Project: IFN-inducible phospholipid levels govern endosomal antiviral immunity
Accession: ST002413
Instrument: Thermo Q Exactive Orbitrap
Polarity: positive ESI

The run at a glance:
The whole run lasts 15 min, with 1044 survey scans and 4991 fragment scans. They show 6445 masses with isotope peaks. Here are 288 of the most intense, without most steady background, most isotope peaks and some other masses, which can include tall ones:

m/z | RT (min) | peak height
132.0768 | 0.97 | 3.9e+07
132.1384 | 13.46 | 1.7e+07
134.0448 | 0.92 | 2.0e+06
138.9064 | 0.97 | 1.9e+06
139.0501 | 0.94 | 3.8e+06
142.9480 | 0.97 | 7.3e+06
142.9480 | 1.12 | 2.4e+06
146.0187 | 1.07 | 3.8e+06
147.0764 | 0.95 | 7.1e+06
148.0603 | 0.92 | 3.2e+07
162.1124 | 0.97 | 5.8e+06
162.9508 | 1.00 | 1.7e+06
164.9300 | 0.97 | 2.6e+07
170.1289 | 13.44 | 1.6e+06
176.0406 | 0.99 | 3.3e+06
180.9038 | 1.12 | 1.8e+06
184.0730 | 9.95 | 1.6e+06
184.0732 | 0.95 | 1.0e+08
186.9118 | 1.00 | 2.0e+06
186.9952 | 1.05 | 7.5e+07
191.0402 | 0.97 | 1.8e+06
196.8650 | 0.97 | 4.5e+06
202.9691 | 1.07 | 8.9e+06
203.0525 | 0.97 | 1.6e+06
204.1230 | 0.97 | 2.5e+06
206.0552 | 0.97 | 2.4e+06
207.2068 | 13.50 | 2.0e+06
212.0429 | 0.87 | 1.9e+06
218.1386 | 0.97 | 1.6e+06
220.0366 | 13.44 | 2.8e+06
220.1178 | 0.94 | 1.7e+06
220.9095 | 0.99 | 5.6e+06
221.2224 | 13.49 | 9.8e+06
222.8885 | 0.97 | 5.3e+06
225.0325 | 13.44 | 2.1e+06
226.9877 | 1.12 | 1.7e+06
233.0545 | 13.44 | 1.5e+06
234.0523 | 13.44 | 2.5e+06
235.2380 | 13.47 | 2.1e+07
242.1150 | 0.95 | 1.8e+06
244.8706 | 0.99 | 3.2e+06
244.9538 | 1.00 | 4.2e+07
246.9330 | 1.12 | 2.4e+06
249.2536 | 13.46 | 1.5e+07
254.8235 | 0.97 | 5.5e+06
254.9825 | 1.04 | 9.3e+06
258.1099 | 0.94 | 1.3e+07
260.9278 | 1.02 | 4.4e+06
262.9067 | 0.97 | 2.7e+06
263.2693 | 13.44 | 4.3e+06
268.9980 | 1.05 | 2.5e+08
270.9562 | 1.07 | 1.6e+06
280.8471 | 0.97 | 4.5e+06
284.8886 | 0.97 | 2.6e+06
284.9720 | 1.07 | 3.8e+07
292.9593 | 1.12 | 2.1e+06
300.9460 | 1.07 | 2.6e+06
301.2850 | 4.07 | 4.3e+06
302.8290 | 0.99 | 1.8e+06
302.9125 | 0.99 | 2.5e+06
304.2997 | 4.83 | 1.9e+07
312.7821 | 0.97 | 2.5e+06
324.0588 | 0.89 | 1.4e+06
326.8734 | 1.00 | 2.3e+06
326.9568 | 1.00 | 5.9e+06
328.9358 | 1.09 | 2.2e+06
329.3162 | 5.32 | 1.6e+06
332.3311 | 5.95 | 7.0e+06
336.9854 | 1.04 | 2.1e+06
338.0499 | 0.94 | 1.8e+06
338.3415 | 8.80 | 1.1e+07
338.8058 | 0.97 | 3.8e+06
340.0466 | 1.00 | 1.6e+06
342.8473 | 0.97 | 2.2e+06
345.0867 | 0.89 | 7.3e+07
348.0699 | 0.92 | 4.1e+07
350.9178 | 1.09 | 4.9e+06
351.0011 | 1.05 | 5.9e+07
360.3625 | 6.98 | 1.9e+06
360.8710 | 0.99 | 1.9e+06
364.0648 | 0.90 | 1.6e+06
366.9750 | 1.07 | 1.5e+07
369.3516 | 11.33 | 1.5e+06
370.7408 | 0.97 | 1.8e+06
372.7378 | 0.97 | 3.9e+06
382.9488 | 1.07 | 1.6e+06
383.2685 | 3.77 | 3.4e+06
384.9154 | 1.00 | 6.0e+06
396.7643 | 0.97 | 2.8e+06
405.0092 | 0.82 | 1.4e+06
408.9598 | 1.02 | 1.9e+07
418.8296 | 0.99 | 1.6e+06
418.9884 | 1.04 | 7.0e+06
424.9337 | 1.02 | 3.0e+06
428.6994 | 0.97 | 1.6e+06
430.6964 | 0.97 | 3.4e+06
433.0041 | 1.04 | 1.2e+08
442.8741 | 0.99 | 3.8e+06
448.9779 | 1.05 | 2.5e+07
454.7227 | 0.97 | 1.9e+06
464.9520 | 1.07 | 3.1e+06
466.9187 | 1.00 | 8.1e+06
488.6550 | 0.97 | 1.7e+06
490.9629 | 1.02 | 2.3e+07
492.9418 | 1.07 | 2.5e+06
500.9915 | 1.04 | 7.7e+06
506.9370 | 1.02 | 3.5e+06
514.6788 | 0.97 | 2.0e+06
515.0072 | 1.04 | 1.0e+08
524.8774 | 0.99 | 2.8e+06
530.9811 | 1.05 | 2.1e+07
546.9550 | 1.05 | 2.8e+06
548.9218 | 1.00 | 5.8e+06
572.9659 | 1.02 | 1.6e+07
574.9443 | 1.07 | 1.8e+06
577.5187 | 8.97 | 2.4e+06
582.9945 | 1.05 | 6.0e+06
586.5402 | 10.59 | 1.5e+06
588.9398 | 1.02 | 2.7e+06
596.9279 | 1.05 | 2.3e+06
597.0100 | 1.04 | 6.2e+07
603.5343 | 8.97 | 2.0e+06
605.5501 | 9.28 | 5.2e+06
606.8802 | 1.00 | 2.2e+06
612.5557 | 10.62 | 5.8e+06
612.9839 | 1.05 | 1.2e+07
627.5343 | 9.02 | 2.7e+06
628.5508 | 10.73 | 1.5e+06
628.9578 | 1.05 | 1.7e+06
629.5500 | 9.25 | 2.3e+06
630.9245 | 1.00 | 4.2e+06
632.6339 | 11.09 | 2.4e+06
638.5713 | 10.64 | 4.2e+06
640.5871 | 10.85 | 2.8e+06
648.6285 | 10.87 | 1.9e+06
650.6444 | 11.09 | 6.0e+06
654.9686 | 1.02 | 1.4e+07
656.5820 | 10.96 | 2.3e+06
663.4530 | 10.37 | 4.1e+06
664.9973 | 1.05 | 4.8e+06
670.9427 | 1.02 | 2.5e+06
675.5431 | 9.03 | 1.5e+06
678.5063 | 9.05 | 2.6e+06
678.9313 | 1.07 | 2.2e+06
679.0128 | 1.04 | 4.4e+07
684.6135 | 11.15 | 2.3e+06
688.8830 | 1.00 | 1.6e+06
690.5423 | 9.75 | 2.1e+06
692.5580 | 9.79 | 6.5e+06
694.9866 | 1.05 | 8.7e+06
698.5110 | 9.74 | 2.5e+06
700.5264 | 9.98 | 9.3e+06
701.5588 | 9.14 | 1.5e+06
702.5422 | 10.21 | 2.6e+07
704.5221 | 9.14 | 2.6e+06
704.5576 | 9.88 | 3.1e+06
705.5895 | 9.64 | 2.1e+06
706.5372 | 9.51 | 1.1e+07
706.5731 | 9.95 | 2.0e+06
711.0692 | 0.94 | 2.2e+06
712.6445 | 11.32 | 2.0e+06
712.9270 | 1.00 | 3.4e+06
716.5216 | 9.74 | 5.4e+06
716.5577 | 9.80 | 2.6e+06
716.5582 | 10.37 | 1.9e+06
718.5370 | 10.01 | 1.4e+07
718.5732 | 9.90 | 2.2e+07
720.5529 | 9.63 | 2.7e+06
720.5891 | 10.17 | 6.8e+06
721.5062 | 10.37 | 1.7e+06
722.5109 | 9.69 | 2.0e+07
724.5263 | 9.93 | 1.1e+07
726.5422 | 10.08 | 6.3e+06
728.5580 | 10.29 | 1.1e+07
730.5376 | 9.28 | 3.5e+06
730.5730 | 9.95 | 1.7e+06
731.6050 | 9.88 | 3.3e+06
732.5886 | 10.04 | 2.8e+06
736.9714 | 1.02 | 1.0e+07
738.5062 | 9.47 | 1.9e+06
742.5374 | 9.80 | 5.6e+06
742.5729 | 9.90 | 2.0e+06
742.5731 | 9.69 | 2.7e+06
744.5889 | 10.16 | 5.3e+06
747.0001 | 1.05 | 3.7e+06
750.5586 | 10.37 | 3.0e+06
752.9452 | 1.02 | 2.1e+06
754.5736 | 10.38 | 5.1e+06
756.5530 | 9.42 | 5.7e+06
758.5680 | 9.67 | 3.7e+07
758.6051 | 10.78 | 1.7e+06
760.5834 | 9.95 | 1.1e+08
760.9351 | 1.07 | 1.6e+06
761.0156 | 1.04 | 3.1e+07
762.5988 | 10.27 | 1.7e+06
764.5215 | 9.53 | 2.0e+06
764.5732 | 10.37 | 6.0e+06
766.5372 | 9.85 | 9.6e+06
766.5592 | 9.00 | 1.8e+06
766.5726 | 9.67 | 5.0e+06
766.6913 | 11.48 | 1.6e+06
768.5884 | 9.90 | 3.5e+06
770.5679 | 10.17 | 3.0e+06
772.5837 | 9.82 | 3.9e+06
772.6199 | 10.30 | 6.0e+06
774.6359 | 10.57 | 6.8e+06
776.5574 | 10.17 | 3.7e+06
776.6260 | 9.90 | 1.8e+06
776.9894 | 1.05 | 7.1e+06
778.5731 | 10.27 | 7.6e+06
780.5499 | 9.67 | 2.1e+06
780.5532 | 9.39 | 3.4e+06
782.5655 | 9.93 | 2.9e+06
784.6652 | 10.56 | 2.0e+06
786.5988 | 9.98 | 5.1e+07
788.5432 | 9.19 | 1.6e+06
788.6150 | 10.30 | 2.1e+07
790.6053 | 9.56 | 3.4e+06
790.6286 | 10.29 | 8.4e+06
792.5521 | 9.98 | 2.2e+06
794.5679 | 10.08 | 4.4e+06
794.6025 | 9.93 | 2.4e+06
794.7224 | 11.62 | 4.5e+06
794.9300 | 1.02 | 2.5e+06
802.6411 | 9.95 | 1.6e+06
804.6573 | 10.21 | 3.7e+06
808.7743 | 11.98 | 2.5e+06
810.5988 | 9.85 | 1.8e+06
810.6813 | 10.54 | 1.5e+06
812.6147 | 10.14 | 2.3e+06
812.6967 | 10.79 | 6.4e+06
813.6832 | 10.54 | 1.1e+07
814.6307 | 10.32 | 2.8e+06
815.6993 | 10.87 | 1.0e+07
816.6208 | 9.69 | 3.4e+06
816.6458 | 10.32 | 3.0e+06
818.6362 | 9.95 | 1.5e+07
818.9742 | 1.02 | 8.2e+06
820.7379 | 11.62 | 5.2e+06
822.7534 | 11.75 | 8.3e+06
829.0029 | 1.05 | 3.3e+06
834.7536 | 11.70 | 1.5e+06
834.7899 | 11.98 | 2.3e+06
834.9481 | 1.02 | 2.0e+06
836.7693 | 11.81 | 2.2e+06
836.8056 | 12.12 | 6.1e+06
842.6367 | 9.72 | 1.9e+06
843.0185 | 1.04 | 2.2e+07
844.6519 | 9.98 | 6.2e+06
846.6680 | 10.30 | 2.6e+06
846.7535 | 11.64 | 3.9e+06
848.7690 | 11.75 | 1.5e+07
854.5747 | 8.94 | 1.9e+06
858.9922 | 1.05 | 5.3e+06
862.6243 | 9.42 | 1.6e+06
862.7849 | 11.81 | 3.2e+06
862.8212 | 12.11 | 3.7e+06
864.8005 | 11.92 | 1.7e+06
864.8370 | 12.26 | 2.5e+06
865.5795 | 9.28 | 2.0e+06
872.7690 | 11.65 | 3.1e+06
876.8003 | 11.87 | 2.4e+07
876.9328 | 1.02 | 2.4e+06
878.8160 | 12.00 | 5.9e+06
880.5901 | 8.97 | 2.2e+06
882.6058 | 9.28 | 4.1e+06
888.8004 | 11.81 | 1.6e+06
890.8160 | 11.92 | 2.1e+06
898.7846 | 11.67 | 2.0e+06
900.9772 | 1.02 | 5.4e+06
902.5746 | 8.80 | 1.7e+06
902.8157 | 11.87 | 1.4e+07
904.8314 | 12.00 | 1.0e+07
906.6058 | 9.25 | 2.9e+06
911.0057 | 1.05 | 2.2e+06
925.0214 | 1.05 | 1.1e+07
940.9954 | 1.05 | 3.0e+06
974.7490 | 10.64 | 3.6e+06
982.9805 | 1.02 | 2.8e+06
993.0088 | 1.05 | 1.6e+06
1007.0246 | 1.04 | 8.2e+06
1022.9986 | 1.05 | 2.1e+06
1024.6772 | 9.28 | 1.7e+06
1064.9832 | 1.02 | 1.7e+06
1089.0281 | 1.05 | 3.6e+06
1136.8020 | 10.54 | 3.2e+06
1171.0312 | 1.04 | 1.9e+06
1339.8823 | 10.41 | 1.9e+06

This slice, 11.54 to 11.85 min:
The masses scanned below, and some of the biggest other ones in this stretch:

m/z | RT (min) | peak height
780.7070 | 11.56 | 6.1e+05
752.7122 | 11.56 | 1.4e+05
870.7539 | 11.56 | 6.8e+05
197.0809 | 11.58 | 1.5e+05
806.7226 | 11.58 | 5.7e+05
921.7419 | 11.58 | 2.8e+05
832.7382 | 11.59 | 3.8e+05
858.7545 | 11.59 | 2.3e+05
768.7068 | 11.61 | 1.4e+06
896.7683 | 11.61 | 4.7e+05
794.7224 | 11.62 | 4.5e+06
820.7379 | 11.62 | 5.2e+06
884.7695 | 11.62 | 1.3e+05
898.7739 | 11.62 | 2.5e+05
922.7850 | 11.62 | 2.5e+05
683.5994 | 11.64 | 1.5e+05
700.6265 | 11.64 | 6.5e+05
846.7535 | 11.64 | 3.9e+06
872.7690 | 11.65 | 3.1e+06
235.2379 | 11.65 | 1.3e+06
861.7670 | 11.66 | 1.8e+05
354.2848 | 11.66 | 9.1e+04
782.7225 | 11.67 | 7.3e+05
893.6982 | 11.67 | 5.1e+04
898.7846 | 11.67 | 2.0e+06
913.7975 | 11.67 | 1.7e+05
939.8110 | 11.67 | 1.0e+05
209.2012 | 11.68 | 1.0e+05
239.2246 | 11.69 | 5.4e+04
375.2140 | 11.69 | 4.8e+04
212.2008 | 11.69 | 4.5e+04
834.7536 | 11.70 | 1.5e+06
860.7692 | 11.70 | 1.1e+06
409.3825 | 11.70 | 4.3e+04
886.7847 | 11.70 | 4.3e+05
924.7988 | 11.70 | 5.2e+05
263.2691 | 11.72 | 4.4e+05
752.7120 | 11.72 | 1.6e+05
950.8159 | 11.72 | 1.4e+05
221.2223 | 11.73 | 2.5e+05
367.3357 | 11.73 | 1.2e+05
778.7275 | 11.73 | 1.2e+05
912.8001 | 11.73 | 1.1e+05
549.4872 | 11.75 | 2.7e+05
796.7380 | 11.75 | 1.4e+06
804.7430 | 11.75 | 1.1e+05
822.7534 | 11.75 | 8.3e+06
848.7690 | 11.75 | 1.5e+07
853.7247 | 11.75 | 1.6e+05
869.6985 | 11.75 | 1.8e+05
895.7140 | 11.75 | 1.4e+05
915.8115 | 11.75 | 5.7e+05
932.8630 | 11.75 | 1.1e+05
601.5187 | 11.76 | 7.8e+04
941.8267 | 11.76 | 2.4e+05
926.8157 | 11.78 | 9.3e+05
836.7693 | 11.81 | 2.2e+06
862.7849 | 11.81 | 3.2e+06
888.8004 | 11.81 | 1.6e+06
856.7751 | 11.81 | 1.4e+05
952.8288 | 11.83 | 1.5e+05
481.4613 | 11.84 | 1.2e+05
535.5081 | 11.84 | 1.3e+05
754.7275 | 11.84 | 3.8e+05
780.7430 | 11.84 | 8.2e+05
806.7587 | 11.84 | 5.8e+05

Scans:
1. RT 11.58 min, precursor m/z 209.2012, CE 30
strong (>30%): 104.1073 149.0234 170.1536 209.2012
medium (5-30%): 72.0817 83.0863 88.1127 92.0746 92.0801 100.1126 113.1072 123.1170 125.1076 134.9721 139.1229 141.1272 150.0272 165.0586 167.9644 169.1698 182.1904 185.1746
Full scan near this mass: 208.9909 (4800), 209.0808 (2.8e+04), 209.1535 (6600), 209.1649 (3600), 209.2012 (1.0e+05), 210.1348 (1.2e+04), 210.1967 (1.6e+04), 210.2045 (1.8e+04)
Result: Neutral losses: HCN to 182.1904. Tentative composition C13H25N2+. The call may need more than this one scan. Much of the strong signal is not assigned to this ion.

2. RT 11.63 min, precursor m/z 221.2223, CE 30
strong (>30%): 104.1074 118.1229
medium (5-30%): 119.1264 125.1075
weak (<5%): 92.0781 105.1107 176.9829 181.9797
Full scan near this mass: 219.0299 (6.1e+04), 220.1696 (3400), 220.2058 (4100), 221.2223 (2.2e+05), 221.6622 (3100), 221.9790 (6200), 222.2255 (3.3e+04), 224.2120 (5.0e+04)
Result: By mass alone: 118.1229 C6H16NO+, 104.1074 C5H14NO+.

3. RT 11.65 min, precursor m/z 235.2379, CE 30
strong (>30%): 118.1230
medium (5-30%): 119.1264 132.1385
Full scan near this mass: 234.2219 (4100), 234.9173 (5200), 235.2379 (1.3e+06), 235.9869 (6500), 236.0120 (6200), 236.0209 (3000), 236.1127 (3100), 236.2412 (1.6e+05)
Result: The ion at 118.1230 would be the monomer if this is a proton-bound dimer. By mass alone: 132.1385 C7H18NO+, 118.1230 C6H16NO+.

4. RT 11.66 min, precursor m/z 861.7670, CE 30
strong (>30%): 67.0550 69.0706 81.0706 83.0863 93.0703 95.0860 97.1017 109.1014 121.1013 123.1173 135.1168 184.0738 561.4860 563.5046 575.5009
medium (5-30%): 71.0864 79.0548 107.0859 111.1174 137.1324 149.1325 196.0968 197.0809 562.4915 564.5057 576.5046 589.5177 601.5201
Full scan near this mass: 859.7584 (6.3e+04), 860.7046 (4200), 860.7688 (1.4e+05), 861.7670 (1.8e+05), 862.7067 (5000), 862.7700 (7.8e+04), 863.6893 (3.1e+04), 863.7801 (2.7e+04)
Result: By mass alone: 109.1014 C8H13+, 95.0860 C7H11+, 83.0863 C6H11+, 81.0706 C6H9+, 69.0706 C5H9+. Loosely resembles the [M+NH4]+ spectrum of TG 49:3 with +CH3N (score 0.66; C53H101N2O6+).

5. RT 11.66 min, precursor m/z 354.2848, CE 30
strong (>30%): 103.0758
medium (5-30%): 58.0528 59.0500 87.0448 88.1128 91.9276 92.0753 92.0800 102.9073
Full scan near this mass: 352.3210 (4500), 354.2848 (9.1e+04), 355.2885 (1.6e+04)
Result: C17H40NO6+; most likely C17H36O6 as [M+NH4]+. No structure assigned. Likely class: Organooxygen compounds. A better scan would help confirm this.
Possible structures for C17H36O6 [M+NH4]+ (probability):
- CCCCOCCOCCOCOCCOCCOCCCC, p=0.38
- other, p=0.62

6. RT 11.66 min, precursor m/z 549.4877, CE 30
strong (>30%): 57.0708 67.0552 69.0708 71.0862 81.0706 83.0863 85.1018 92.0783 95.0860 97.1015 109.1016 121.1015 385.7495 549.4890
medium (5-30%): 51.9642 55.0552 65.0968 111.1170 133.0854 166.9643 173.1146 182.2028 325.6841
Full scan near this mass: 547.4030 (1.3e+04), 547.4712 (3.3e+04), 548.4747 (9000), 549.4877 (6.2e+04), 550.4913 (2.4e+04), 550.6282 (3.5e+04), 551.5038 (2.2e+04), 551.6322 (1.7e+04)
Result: Fragments: 95.0860 C7H11+, 81.0706 C6H9+. Tentative composition C35H65O4+.

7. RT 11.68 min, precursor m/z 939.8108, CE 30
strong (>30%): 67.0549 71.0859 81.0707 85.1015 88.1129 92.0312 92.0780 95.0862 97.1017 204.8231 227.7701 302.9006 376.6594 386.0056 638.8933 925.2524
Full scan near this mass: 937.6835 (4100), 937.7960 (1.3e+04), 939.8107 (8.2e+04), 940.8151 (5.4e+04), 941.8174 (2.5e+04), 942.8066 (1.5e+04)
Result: Tentative composition C59H107N2O6+. Another ion of the same compound would help confirm this. Much of the strong signal is not assigned to this ion.

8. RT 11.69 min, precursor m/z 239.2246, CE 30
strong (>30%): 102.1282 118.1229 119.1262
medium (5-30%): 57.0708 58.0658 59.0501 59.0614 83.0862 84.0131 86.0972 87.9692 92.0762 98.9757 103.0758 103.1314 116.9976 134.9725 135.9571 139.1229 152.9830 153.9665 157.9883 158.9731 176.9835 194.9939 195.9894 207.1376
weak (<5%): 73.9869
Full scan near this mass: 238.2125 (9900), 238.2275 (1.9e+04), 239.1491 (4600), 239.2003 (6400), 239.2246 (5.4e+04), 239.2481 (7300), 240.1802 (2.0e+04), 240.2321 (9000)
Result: By mass alone: 102.1282 C6H16N+, 86.0972 C5H12N+, 58.0658 C3H8N+.

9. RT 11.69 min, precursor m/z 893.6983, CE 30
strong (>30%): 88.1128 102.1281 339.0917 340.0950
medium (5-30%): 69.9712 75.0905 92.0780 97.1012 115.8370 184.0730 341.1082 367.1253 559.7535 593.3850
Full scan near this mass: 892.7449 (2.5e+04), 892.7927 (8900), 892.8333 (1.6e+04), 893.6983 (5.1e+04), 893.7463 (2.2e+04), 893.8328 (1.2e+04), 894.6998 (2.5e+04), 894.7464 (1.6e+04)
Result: Tentative composition C55H98KO6+. Another ion of the same compound would help confirm this. Much of the strong signal is not assigned to this ion.

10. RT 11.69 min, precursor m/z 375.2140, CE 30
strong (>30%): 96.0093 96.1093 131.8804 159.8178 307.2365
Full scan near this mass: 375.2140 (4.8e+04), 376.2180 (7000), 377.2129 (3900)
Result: Ion formula C17H36KO6+; adduct and structure open. Another ion of the same compound would help confirm this. Much of the strong signal is not assigned to this ion.

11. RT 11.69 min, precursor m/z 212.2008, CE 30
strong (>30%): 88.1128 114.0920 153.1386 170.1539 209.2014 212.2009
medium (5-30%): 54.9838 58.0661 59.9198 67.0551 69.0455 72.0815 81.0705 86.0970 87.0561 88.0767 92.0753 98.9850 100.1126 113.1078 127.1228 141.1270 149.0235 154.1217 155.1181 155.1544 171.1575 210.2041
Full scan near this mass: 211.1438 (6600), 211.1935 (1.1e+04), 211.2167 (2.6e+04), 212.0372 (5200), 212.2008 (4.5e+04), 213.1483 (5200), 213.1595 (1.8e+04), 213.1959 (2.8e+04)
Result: Neutral losses: C3H6 to 170.1539. Fragments: 170.1539 C10H20NO+, 114.0920 C6H12NO+, 88.1128 C5H14N+. C13H26NO+; most likely C13H25NO as [M+H]+. No structure assigned.

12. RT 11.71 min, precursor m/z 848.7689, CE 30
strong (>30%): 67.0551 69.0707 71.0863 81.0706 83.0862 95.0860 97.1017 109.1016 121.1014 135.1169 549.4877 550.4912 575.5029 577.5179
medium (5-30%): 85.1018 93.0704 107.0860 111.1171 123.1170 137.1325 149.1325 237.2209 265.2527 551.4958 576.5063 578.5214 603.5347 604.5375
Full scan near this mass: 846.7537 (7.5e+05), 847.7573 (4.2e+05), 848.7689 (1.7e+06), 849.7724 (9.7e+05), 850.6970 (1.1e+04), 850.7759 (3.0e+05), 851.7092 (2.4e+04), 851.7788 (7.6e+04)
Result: Fragment formulas: 95.0860 C7H11+, 83.0862 C6H11+, 81.0706 C6H9+. Level 3: TG 50:2 | C53H98O6 | [M+NH4]+.

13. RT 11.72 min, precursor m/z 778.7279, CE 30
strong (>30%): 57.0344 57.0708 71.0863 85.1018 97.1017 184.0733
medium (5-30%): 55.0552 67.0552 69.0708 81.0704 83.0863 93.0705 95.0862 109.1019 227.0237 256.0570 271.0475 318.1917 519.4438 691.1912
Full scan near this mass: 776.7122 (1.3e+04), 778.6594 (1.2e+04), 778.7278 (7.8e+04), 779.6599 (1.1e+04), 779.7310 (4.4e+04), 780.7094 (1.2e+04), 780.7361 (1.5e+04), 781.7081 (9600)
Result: By mass alone: 97.1017 C7H13+, 85.1018 C6H13+, 83.0863 C6H11+, 81.0704 C6H9+, 71.0863 C5H11+.

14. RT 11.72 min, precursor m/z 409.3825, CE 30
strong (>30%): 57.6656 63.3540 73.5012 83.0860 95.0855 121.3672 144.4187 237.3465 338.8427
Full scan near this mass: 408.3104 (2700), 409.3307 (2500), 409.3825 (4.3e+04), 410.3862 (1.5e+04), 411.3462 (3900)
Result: Assigned ions: 95.0855 C7H11+, 83.0860 C6H11+. Tentative composition C30H49+. Much of the strong signal is not assigned to this ion.

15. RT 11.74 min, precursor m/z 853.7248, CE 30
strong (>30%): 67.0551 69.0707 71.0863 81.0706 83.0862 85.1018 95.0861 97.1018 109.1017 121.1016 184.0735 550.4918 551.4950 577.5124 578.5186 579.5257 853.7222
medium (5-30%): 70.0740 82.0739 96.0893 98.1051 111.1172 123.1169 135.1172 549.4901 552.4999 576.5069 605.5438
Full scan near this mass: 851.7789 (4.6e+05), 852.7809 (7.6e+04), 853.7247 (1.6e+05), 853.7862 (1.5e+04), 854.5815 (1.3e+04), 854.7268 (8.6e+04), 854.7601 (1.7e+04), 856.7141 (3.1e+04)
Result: Appears at about the same time as scan 12, and the two masses fit one molecule, C53H98O6, as [M+NH4]+ there and [M+Na]+ here. Going by this scan only: By mass alone: 95.0861 C7H11+, 83.0862 C6H11+, 81.0706 C6H9+, 71.0863 C5H11+, 69.0707 C5H9+.

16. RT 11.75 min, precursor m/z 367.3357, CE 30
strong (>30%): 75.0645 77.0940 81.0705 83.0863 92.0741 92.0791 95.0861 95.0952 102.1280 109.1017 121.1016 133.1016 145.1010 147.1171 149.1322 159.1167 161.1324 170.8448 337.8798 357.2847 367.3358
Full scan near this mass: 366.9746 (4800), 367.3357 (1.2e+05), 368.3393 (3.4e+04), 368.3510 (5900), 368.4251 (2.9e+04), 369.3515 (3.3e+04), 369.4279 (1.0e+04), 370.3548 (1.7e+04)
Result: Fragment formulas: 147.1171 C11H15+, 145.1010 C11H13+, 109.1017 C8H13+, 81.0705 C6H9+. Ion formula C27H43+; adduct and structure open.

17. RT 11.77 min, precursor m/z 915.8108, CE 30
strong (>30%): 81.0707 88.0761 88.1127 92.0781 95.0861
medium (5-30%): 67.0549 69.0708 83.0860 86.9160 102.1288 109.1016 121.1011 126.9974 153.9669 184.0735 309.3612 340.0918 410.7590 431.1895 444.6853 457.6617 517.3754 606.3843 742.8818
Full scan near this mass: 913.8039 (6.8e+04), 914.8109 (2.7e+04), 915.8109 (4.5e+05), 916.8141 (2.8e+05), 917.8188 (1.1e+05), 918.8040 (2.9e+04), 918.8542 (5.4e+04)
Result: Ion formula C57H107N2O6+; adduct and structure open. Another ion of the same compound would help confirm this.

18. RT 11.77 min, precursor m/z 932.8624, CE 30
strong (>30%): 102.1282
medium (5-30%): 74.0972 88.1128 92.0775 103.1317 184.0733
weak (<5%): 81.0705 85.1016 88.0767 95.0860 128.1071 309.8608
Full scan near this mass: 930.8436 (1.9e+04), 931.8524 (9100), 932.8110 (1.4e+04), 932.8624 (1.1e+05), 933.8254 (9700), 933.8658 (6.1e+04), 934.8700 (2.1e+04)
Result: Tentative composition C59H114NO6+.

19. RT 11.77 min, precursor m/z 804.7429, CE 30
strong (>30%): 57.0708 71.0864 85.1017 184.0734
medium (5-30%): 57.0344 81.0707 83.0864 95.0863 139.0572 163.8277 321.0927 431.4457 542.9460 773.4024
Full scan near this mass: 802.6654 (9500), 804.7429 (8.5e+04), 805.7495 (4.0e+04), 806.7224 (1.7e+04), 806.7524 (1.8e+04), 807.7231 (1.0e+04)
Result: By mass alone: 95.0863 C7H11+, 85.1017 C6H13+, 83.0864 C6H11+, 81.0707 C6H9+, 71.0864 C5H11+.

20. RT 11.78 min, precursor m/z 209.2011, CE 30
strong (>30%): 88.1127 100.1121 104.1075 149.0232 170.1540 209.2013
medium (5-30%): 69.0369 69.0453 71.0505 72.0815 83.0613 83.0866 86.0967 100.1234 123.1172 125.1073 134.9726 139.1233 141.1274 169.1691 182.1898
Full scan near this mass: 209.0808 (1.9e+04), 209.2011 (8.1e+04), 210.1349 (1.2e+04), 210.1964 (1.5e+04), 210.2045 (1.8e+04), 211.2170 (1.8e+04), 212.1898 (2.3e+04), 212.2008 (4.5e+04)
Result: Tentative composition C13H25N2+. The call may need more than this one scan.

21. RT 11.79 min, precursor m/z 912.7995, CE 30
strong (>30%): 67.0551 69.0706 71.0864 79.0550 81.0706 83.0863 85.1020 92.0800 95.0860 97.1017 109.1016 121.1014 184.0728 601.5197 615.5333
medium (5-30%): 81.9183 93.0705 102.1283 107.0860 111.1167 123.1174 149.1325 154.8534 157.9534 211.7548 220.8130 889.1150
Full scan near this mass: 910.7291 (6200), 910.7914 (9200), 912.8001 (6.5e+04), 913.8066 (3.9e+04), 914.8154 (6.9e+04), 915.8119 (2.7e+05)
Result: By mass alone: 121.1014 C9H13+, 109.1016 C8H13+, 95.0860 C7H11+, 81.0706 C6H9+, 69.0706 C5H9+.

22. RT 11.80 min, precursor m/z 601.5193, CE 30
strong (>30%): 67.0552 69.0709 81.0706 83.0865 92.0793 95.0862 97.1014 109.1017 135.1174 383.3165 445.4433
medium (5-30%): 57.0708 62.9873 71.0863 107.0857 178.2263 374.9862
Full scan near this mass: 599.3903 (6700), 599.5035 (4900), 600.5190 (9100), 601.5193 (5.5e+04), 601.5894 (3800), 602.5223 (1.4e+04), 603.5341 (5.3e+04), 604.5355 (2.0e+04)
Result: Fragments: 95.0862 C7H11+, 81.0706 C6H9+. Tentative composition C39H69O4+.

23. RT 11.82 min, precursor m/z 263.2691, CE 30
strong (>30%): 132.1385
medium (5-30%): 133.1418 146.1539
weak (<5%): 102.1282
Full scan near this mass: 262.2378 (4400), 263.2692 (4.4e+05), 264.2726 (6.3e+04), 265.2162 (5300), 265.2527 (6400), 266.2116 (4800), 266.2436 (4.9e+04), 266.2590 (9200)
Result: C14H35N2O2+; most likely C7H17NO as [2M+H]+. No structure assigned. Another ion of the same compound would help confirm this.

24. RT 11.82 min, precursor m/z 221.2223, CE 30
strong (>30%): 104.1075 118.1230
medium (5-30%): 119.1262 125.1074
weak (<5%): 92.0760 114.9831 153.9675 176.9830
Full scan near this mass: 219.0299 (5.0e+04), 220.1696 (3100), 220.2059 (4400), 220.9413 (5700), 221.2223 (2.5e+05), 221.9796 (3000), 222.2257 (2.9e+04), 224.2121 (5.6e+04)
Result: By mass alone: 118.1230 C6H16NO+, 104.1075 C5H14NO+.

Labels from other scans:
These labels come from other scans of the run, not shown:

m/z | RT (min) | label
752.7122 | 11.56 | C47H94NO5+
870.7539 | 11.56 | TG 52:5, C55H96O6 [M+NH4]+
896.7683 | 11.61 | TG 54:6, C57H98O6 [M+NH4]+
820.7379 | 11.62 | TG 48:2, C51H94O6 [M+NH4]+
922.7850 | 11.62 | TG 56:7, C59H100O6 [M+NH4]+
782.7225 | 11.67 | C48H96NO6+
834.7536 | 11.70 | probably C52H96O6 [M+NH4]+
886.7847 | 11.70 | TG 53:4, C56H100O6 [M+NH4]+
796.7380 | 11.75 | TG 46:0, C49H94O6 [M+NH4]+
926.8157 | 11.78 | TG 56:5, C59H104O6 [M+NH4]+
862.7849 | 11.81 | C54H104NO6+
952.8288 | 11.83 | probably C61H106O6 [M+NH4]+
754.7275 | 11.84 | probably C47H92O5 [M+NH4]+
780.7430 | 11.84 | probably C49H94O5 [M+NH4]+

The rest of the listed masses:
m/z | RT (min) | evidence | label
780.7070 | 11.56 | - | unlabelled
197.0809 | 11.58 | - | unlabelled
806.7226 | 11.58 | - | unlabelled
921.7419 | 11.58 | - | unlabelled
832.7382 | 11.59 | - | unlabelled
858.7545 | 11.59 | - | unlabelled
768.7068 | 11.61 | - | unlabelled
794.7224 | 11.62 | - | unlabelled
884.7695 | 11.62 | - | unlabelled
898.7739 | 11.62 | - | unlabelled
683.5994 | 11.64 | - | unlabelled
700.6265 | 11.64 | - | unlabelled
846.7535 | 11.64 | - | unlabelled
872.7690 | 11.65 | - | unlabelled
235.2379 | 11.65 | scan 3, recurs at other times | unlabelled (perhaps background, or a peak's tail)
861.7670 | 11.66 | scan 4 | unlabelled
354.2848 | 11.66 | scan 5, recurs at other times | probably C17H36O6 [M+NH4]+ (perhaps background, or a peak's tail)
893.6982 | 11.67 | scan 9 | tentatively C55H98KO6+ (the spectrum may be mixed)
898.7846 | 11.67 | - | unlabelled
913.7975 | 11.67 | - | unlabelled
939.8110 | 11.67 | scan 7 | tentatively C59H107N2O6+ (the spectrum may be mixed)
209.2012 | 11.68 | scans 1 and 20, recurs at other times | tentatively C13H25N2+ (the spectrum may be mixed) (perhaps background, or a peak's tail)
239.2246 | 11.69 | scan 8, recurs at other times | unlabelled (perhaps background, or a peak's tail)
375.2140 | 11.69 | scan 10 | probably C17H36KO6+ (the spectrum may be mixed)
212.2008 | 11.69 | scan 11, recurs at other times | probably C13H25NO [M+H]+ (perhaps background, or a peak's tail)
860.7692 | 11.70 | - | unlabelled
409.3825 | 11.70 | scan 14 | tentatively C30H49+ (the spectrum may be mixed)
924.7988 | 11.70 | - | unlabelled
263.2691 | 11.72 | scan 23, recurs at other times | probably C7H17NO [2M+H]+ (perhaps background, or a peak's tail)
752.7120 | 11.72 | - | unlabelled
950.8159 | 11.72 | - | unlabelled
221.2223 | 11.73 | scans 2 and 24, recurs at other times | unlabelled (perhaps background, or a peak's tail)
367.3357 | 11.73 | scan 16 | C27H43+
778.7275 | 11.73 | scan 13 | unlabelled
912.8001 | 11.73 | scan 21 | unlabelled
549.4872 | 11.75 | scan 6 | tentatively C35H65O4+
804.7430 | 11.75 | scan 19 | unlabelled
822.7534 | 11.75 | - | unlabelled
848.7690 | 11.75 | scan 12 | TG 50:2, C53H98O6 [M+NH4]+
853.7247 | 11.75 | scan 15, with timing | probably [M+Na]+ of the molecule that gives 848.7690 (TG 50:2)
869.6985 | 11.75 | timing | probably [M+K]+ of the molecule that gives 848.7690 (TG 50:2)
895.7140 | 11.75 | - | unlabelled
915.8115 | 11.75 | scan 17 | probably C57H107N2O6+
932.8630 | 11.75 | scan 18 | tentatively C59H114NO6+
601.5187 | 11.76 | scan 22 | tentatively C39H69O4+
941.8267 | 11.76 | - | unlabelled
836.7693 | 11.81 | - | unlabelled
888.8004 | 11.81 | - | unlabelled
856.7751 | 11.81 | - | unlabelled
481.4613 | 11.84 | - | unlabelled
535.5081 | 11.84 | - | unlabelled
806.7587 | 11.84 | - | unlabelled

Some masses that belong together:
- At 11.75 min, 3 masses probably come from one molecule, TG 50:2 (C53H98O6): 848.7690 [M+NH4]+, 853.7247 [M+Na]+ and 869.6985 [M+K]+.